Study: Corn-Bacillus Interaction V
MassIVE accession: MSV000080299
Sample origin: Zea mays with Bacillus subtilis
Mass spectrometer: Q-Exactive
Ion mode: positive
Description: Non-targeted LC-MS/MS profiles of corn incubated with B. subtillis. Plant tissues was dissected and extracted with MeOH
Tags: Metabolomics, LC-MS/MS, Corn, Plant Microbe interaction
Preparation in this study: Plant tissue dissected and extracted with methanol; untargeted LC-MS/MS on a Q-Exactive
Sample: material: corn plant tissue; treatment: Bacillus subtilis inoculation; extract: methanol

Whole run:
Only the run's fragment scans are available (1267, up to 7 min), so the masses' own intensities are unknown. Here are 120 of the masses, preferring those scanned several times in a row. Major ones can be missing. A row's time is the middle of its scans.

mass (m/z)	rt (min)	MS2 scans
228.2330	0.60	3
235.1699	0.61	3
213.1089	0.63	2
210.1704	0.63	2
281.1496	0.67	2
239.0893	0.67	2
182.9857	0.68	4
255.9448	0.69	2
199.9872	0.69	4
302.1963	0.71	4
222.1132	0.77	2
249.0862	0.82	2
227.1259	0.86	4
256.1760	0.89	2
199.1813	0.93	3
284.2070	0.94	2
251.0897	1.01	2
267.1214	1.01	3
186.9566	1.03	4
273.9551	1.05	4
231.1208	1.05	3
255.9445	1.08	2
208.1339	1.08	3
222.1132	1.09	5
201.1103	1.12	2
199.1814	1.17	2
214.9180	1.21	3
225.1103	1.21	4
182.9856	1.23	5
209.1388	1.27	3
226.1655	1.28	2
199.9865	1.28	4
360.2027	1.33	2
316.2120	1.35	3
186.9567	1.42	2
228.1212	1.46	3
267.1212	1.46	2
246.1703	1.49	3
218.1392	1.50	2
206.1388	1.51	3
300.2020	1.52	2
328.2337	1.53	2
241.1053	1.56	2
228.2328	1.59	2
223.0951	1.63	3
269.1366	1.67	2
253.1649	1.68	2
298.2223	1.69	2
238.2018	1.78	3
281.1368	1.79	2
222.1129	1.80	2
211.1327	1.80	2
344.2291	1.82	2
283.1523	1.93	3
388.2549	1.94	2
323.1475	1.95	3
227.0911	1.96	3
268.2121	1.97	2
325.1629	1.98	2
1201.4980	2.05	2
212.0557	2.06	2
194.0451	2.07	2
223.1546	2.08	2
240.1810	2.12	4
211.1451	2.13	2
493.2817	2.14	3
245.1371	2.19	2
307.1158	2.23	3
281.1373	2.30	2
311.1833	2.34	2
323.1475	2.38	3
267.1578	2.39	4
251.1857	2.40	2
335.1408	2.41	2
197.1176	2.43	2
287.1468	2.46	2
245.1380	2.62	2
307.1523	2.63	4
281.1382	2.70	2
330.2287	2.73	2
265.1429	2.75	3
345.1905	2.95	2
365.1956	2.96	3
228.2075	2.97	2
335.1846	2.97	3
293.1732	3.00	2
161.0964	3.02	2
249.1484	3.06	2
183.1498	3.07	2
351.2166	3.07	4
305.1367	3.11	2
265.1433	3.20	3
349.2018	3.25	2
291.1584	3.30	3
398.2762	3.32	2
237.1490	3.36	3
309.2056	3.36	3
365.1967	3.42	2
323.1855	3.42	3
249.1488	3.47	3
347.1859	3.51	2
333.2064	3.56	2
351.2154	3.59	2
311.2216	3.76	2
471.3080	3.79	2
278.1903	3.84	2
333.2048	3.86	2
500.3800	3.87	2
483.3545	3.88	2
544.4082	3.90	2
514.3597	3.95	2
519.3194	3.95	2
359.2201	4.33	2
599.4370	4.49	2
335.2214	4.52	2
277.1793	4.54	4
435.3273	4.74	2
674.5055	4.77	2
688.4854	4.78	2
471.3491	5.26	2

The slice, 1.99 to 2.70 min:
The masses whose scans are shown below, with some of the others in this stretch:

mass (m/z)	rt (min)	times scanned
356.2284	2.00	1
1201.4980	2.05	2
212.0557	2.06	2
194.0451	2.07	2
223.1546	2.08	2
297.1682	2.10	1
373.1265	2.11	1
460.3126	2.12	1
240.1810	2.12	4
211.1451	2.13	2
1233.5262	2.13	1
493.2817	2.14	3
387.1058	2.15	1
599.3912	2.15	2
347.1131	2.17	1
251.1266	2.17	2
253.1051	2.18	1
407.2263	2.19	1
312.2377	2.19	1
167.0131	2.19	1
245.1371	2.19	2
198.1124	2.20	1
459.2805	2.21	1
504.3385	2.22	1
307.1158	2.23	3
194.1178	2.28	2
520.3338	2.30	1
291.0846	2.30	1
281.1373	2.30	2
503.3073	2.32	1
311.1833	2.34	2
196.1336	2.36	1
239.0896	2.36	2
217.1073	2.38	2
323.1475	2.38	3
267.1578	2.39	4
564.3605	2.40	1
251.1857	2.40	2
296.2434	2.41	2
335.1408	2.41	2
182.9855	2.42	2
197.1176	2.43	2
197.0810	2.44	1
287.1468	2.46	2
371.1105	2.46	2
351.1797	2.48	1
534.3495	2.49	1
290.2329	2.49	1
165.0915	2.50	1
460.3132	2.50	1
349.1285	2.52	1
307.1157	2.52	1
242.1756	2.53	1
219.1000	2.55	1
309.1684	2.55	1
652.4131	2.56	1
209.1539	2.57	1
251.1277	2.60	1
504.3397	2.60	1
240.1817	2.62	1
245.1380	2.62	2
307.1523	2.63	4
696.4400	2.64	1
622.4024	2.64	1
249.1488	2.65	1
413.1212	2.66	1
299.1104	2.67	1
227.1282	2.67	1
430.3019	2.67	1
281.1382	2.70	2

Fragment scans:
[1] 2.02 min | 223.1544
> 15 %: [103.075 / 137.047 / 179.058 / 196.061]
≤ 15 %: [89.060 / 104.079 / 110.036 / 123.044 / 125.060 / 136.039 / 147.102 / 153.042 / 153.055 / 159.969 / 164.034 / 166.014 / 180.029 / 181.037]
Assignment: [M+H]+ of C10H22O5; probably Tetraglyme, COCCOCCOCCOCCOC or a near isomer.
Peak formulas, by exact mass:
  89.060 = C4H9O2+
  103.075 = C5H11O2+
  147.102 = C7H15O3+ (loss of C3H8O2)
Possible structures for C10H22O5 [M+H]+ (probability):
  Tetraglyme, COCCOCCOCCOCCOC 0.48
  not listed 0.52

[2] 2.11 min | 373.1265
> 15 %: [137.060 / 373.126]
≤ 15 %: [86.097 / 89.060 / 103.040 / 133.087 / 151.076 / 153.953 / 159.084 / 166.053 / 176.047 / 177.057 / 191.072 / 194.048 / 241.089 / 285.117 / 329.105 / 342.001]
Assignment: Fragments with one fitting formula: 89.060 C4H9O2+, 86.097 C5H12N+. Possible markers: 86.097 (leucine or isoleucine immonium).

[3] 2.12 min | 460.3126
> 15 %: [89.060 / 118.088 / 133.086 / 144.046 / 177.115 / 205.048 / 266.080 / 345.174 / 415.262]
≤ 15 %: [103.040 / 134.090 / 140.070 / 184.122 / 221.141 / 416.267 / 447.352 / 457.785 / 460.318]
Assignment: Tentative composition C20H46NO10+.
Peak formulas, by exact mass:
  89.060 = C4H9O2+
  133.086 = C6H13O3+
  177.115 = C11H15NO+•

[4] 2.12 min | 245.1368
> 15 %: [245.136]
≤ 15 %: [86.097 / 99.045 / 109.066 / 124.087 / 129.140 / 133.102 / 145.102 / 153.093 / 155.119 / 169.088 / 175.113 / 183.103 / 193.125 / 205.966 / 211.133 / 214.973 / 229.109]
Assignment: Fragments with one fitting formula: 124.087 C6H10N3+, 86.097 C5H12N+. Possible markers: 86.097 (leucine or isoleucine immonium).

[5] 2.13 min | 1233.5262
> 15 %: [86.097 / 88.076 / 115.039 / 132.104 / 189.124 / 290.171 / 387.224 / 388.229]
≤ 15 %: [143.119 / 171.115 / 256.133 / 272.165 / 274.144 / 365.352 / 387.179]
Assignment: Fragments with one fitting formula: 115.039 C5H7O3+, 88.076 C4H10NO+, 86.097 C5H12N+. Possible markers: 86.097 (leucine or isoleucine immonium).

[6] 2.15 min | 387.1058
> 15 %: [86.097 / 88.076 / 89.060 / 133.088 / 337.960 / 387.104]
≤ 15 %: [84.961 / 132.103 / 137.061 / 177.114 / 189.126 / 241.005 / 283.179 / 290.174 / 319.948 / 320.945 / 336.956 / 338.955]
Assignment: Fragments with one fitting formula: 89.060 C4H9O2+, 88.076 C4H10NO+, 86.097 C5H12N+. Possible markers: 89.060 (polyethylene glycol unit), 86.097 (leucine or isoleucine immonium).

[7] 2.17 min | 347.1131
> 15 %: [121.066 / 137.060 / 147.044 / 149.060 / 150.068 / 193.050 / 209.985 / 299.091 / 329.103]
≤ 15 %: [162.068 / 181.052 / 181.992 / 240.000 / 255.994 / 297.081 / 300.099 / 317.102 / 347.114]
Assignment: Composition C18H19O7+; not identified further.
Peak formulas, by exact mass:
  137.060 = C8H9O2+
  147.044 = C9H7O2+
  149.060 = C9H9O2+
  150.068 = C9H10O2+•
  162.068 = C10H10O2+•
  193.050 = C10H9O4+
  299.091 = C17H15O5+ (loss of CH4O2)
  300.099 = C17H16O5+•
  317.102 = C17H17O6+ (loss of CH2O)
  329.103 = C18H17O6+ (loss of H2O)
  347.114 = C18H19O7+ precursor
Possible structures (probability):
  guaiacylglycerol-beta-vanillic acid ether, COc1cc(C(O)C(CO)Oc2ccc(C(=O)O)cc2OC)ccc1O as [M+H-H2O]+ 0.27
  COc1cc(C2Oc3cc(C=O)cc(OC)c3OC2CO)ccc1O as [M+H]+ 0.05
  COc1cc(C2Oc3c(OC)cc(C(=O)O)cc3C2CO)ccc1O as [M+H]+ 0.05
  not listed 0.63

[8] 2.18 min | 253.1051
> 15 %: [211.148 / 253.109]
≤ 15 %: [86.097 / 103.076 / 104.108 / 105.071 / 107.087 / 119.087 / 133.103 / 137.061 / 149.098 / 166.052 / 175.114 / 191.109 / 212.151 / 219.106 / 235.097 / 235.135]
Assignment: Fragments with one fitting formula: 86.097 C5H12N+. Possible markers: 86.097 (leucine or isoleucine immonium).

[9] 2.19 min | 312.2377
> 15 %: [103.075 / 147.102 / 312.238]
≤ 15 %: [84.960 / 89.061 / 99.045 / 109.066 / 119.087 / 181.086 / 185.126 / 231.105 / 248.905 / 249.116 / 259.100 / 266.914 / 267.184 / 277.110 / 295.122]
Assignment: Fragments with one fitting formula: 103.075 C5H11O2+, 99.045 C5H7O2+.

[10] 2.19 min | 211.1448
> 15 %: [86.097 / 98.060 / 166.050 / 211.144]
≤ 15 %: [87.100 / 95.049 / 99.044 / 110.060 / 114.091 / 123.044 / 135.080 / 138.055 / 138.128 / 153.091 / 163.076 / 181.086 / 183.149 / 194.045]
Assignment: Ion C11H19N2O2+, likely [M+H]+ of C11H18N2O2; structure open.
Peak formulas, by exact mass:
  86.097 = C5H12N+
  95.049 = C6H7O+
  98.060 = C5H8NO+
  99.044 = C5H7O2+
  110.060 = C6H8NO+
  114.091 = C6H12NO+ (loss of C5H7NO)
  123.044 = C7H7O2+ (loss of C4H12N2)
  135.080 = C9H11O+ (loss of C2H8N2O)
  138.055 = C7H8NO2+ (loss of C4H11N)
  138.128 = C9H16N+ (loss of C2H3NO2)
  153.091 = C9H13O2+ (loss of C2H6N2)
  183.149 = C10H19N2O+ (loss of CO)
  211.144 = C11H19N2O2+ precursor

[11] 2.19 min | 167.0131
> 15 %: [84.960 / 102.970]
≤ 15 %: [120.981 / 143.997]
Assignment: Likely inorganic or metal-containing ion.

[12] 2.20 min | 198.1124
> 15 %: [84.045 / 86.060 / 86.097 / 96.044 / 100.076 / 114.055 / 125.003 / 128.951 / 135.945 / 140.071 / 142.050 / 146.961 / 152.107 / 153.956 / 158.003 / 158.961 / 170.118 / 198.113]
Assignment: Tentative composition C10H16NO3+. The call may need more than this one scan.
Peak formulas, by exact mass:
  84.045 = C4H6NO+
  86.060 = C4H8NO+
  86.097 = C5H12N+
  96.044 = C5H6NO+
  100.076 = C5H10NO+ (loss of C5H6O2)
  114.055 = C5H8NO2+ (loss of C5H8O)
  140.071 = C7H10NO2+ (loss of C3H6O)
  142.050 = C6H8NO3+ (loss of C4H8)
  152.107 = C9H14NO+ (loss of CH2O2)
  170.118 = C9H16NO2+ (loss of CO)
  198.113 = C10H16NO3+ precursor

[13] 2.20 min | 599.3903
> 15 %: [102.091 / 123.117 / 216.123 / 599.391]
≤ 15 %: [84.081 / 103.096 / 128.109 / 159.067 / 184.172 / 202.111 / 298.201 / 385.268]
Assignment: Fragments with one fitting formula: 123.117 C9H15+, 102.091 C5H12NO+, 84.081 C5H10N+.

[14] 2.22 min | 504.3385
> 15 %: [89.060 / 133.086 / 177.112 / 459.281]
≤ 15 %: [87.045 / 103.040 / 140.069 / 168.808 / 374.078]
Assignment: [M+NH4]+ of C22H46O11; best candidate, uncertain: CCOCCOCCOCCOCCOCCOCCOCCOCCOCCOCCO. Class: Organooxygen compounds.
Peak formulas, by exact mass:
  87.045 = C4H7O2+
  89.060 = C4H9O2+
  133.086 = C6H13O3+
  177.112 = C8H17O4+
  459.281 = C20H43O11+ (loss of C2H7N)
Possible structures for C22H46O11 [M+NH4]+ (probability):
  CCOCCOCCOCCOCCOCCOCCOCCOCCOCCOCCO 0.63
  OCCOCCOCCOCCOCCCCOCCOCCOCCOCCOCCO 0.03
  not listed 0.34

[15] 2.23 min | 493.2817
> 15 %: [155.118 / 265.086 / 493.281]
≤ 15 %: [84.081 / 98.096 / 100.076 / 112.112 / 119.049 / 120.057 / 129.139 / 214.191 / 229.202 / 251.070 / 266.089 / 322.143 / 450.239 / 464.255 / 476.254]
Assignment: Tentatively O=C1C2c3cc(ccc3OC2c2ccc(O)cc2)C2CC(O)=NCCCN1CCCCNCCCN2 or a related isomer (C28H36N4O4, [M+H]+). Class: 2-arylbenzofuran flavonoids.
Peak formulas, by exact mass:
  84.081 = C5H10N+
  98.096 = C6H12N+
  100.076 = C5H10NO+
  112.112 = C7H14N+
  119.049 = C8H7O+
  120.057 = C8H8O+•
  129.139 = C7H17N2+
  155.118 = C8H15N2O+
  214.191 = C11H24N3O+
  229.202 = C11H25N4O+
  251.070 = C16H11O3+
  265.086 = C17H13O3+
  322.143 = C20H20NO3+
  450.239 = C26H32N3O4+ (loss of C2H5N)
  464.255 = C27H34N3O4+ (loss of CH3N)
  476.254 = C28H34N3O4+ (loss of NH3)
  493.281 = C28H37N4O4+ precursor
Possible structures for C28H36N4O4 [M+H]+ (probability):
  O=C1C2c3cc(ccc3OC2c2ccc(O)cc2)C2CC(O)=NCCCN1CCCCNCCCN2 0.35
  O=C1CC2NCCCNCCCCN(CCCN1)C(=O)C=Cc1ccc(O)c(c1)Oc1ccc2cc1 0.12
  O=C1CC2NCCCNCCCCN(CCCN1)C(=O)C1c3c(cccc32)OC1c1ccc(O)cc1 0.11
  O=C1CC2NCCCCNCCCN(CCCN1)C(=O)C1c3cc2ccc3OC1c1ccc(O)cc1 0.06
  not listed 0.36

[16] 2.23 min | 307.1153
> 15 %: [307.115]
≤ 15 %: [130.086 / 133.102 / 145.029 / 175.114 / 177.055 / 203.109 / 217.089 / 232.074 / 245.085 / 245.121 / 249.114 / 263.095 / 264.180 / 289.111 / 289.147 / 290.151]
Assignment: Tentative composition C14H20NaO6+. This scan alone may not settle the call.

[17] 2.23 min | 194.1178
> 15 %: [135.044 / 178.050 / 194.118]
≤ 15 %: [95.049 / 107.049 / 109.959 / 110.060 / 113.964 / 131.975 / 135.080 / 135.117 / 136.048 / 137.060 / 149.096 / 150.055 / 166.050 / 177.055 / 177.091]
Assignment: Ion C11H16NO2+, likely [M+H]+ of C11H15NO2; structure open.
Peak formulas, by exact mass:
  95.049 = C6H7O+ (loss of C5H9NO)
  107.049 = C7H7O+ (loss of C4H9NO)
  110.060 = C6H8NO+ (loss of C5H8O)
  135.044 = C8H7O2+ (loss of C3H9N)
  135.080 = C9H11O+ (loss of C2H5NO)
  135.117 = C10H15+ (loss of CHNO2)
  137.060 = C8H9O2+ (loss of C3H7N)
  149.096 = C10H13O+ (loss of CH3NO)
  150.055 = C8H8NO2+ (loss of C3H8)
  177.091 = C11H13O2+ (loss of NH3)
  194.118 = C11H16NO2+ precursor

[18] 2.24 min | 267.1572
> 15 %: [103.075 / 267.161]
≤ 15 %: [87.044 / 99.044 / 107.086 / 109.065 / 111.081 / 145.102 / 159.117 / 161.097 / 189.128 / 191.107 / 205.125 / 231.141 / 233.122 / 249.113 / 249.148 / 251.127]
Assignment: Fragments with one fitting formula: 111.081 C7H11O+, 103.075 C5H11O2+, 99.044 C5H7O2+, 87.044 C4H7O2+.

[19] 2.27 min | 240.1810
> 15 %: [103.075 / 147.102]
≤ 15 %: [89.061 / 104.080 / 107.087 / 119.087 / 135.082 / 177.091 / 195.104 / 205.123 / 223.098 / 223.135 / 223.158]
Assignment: This mass peaks at the same time as that of scan 1, and the two masses fit one molecule, C10H22O5, as [M+H]+ there and [M+NH4]+ here. C10H22O5, seen as [M+NH4]+; assigned to Tetraglyme, COCCOCCOCCOCCOC. Class: Organooxygen compounds. This scan alone may not settle the call.
Peak formulas, by exact mass:
  103.075 = C5H11O2+ (*CCOCCOC)
  147.102 = C7H15O3+ (*CCOCCOCCOC)
Possible structures for C10H22O5 [M+NH4]+ (probability):
  Tetraglyme, COCCOCCOCCOCCOC 0.91
  not listed 0.09

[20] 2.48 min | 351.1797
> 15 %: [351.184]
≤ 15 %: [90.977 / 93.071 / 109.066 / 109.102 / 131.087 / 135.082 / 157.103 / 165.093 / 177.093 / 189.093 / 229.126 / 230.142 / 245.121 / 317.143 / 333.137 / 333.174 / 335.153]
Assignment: Fragments with one fitting formula: 93.071 C7H9+.

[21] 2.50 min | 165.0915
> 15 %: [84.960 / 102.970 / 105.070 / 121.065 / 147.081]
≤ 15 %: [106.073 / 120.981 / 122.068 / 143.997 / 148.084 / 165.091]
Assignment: Ion C10H13O2+, likely [M+H]+ of C10H12O2; structure open. Much of the strong signal is not assigned to this ion.

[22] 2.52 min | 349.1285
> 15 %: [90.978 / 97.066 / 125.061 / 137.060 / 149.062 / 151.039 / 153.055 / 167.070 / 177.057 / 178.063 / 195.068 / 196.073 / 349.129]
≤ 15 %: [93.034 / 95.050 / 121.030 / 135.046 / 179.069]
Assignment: Ion C18H21O7+, likely [M+H]+ of C18H20O7; structure open.
Peak formulas, by exact mass:
  93.034 = C6H5O+
  95.050 = C6H7O+
  97.066 = C6H9O+
  137.060 = C8H9O2+
  151.039 = C8H7O3+
  153.055 = C8H9O3+
  167.070 = C9H11O3+
  178.063 = C10H10O3+•
  196.073 = C10H12O4+•
  349.129 = C18H21O7+ precursor
Possible structures for C18H20O7 [M+H]+ (probability):
  COc1cc(C(=O)C(CO)Oc2c(OC)cccc2OC)ccc1O (in silico) 0.09
  COc1cc(C(=O)C(CO)Oc2ccc(CO)cc2OC)ccc1O (in silico) 0.03
  not listed 0.88

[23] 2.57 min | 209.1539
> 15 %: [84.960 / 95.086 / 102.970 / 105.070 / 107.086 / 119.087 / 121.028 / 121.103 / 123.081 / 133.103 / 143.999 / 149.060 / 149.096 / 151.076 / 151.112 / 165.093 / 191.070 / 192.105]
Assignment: Composition C13H21O2+; not identified further. Much of the strong signal is not assigned to this ion.

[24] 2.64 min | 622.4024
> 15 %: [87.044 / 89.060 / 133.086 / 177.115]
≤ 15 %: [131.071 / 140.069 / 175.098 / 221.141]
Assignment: Ion C27H60NO14+, likely [M+NH4]+ of C27H56O14; structure open. Class: Organooxygen compounds.
Peak formulas, by exact mass:
  87.044 = C4H7O2+
  89.060 = C4H9O2+
  131.071 = C6H11O3+
  133.086 = C6H13O3+
  177.115 = C11H15NO+•

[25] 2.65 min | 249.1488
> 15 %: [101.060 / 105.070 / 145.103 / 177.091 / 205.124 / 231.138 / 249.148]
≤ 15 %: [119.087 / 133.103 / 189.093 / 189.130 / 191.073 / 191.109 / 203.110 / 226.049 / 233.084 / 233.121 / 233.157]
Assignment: Composition C15H21O3+; not identified further.

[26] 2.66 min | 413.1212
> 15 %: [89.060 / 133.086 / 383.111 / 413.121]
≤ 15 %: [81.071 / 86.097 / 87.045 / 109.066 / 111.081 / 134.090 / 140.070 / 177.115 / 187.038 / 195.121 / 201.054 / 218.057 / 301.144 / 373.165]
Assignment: Precursor loses CH2O to 383.111. Fragments with one fitting formula: 133.086 C6H13O3+, 89.060 C4H9O2+, 87.045 C4H7O2+. Possible markers: 133.086 (polyethylene glycol unit), 89.060 (polyethylene glycol unit).

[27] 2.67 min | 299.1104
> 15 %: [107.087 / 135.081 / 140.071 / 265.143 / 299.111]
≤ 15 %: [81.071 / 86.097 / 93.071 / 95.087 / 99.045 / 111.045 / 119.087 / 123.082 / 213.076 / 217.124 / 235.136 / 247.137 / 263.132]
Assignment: Fragments with one fitting formula: 140.071 C7H10NO2+, 135.081 C9H11O+, 86.097 C5H12N+. Possible markers: 86.097 (leucine or isoleucine immonium).

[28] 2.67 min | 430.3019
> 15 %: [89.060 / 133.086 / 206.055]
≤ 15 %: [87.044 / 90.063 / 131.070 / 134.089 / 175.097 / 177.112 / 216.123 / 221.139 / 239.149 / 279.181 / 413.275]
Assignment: Ion C19H44NO9+, likely [M+NH4]+ of C19H40O9; structure open. Class: Organooxygen compounds.
Peak formulas, by exact mass:
  87.044 = C4H7O2+
  89.060 = C4H9O2+
  133.086 = C6H13O3+
  177.112 = C8H17O4+
  216.123 = C10H18NO4+
  221.139 = C10H21O5+
  239.149 = C10H23O6+
  413.275 = C19H41O9+ (loss of NH3)
Possible structures for C19H40O9 [M+NH4]+ (probability):
  CC(CO)OCC(C)OCC(C)OCCOCCOCCOCCOCCO (in silico) 0.15
  CCCOCCOCCOCCOCCOCCOCCOCCOCCO 0.07
  CC(C)OCCOCCOCCOCCOCCOCCOCCOCCO 0.04
  CC(O)COC(C)COC(C)COCCOCCOCCOCCOCCO (in silico) 0.03
  not listed 0.71

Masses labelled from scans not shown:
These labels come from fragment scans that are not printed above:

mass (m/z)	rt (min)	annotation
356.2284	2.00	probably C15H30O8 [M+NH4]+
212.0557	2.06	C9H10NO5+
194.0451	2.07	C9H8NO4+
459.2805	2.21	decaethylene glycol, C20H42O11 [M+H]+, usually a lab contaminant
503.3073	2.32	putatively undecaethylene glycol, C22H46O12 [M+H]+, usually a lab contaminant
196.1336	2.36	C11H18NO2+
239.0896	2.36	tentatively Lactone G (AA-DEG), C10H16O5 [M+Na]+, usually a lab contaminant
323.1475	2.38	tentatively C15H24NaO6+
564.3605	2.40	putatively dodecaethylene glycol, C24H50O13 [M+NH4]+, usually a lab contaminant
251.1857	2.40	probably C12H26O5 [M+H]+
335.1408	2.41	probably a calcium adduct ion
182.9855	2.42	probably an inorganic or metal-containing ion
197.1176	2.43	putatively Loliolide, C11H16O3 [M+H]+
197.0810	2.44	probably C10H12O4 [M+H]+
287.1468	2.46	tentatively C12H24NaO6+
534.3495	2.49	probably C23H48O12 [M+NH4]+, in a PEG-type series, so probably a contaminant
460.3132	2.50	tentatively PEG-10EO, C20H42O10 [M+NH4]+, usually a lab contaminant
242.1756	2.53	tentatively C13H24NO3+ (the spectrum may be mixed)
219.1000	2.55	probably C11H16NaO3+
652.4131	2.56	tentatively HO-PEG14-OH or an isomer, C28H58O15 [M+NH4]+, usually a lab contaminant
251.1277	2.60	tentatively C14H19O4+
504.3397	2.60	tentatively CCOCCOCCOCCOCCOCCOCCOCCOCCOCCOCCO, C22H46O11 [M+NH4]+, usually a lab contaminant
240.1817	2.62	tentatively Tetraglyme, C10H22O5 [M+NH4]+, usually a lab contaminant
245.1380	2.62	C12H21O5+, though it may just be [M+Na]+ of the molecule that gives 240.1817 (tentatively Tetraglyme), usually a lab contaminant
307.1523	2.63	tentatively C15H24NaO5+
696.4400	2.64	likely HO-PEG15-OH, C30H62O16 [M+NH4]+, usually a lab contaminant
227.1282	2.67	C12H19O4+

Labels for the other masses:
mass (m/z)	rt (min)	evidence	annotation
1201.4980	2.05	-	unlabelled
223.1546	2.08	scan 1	likely Tetraglyme or an isomer, C10H22O5 [M+H]+, usually a lab contaminant
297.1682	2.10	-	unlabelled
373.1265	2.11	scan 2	unlabelled
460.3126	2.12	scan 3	tentatively C20H46NO10+
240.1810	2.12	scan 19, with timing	probably [M+NH4]+ of the molecule that gives 223.1546 (likely Tetraglyme or an isomer), usually a lab contaminant
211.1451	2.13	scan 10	probably C11H18N2O2 [M+H]+
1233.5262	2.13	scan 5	unlabelled
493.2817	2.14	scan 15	tentatively O=C1C2c3cc(ccc3OC2c2ccc(O)cc2)C2CC(O)=NCCCN1CCCCNCCCN2 or an isomer, C28H36N4O4 [M+H]+
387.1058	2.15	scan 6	unlabelled
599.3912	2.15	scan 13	unlabelled
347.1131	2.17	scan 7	C18H19O7+
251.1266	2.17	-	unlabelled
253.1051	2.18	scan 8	unlabelled
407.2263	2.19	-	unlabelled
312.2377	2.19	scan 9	unlabelled
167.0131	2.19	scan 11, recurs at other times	probably an inorganic or metal-containing ion (perhaps background, or a peak's tail)
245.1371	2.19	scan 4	unlabelled
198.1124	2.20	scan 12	tentatively C10H16NO3+
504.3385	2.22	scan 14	tentatively CCOCCOCCOCCOCCOCCOCCOCCOCCOCCOCCO, C22H46O11 [M+NH4]+, usually a lab contaminant
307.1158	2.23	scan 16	tentatively C14H20NaO6+
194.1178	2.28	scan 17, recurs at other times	probably C11H15NO2 [M+H]+ (perhaps background, or a peak's tail)
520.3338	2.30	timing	probably [M+NH4]+ of the molecule that gives 503.3073 (putatively undecaethylene glycol), usually a lab contaminant
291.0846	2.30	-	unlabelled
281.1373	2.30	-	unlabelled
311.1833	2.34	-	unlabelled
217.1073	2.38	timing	probably [M+H]+ of the molecule that gives 239.0896 (tentatively Lactone G (AA-DEG)), usually a lab contaminant
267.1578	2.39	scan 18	unlabelled
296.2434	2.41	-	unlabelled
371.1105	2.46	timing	probably [M+Na]+ of the molecule that gives 349.1285 (C18H20O7)
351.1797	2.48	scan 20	unlabelled
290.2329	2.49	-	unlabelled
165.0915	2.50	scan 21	probably C10H12O2 [M+H]+ (the spectrum may be mixed)
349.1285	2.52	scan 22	probably C18H20O7 [M+H]+
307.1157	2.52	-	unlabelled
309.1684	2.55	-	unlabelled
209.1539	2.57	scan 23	probably C13H21O2+ (the spectrum may be mixed)
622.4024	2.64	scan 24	probably C27H56O14 [M+NH4]+, in a PEG-type series, so probably a contaminant
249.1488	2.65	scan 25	probably C15H21O3+
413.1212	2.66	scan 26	unlabelled
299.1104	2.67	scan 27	unlabelled
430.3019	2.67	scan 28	probably C19H40O9 [M+NH4]+, in a PEG-type series, so probably a contaminant
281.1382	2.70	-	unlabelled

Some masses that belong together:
- At 2.08 min, 2 masses probably come from one molecule, likely Tetraglyme or an isomer (C10H22O5), usually a lab contaminant: 223.1546 [M+H]+ and 240.1810 [M+NH4]+.
- At 2.32 min, 2 masses probably come from one molecule, putatively undecaethylene glycol (C22H46O12), usually a lab contaminant: 503.3073 [M+H]+ and 520.3338 [M+NH4]+.
- At 2.36 min, 2 masses probably come from one molecule, tentatively Lactone G (AA-DEG) (C10H16O5), usually a lab contaminant: 239.0896 [M+Na]+ and 217.1073 [M+H]+.
- At 2.52 min, 2 masses probably come from one molecule, C18H20O7: 349.1285 [M+H]+ and 371.1105 [M+Na]+.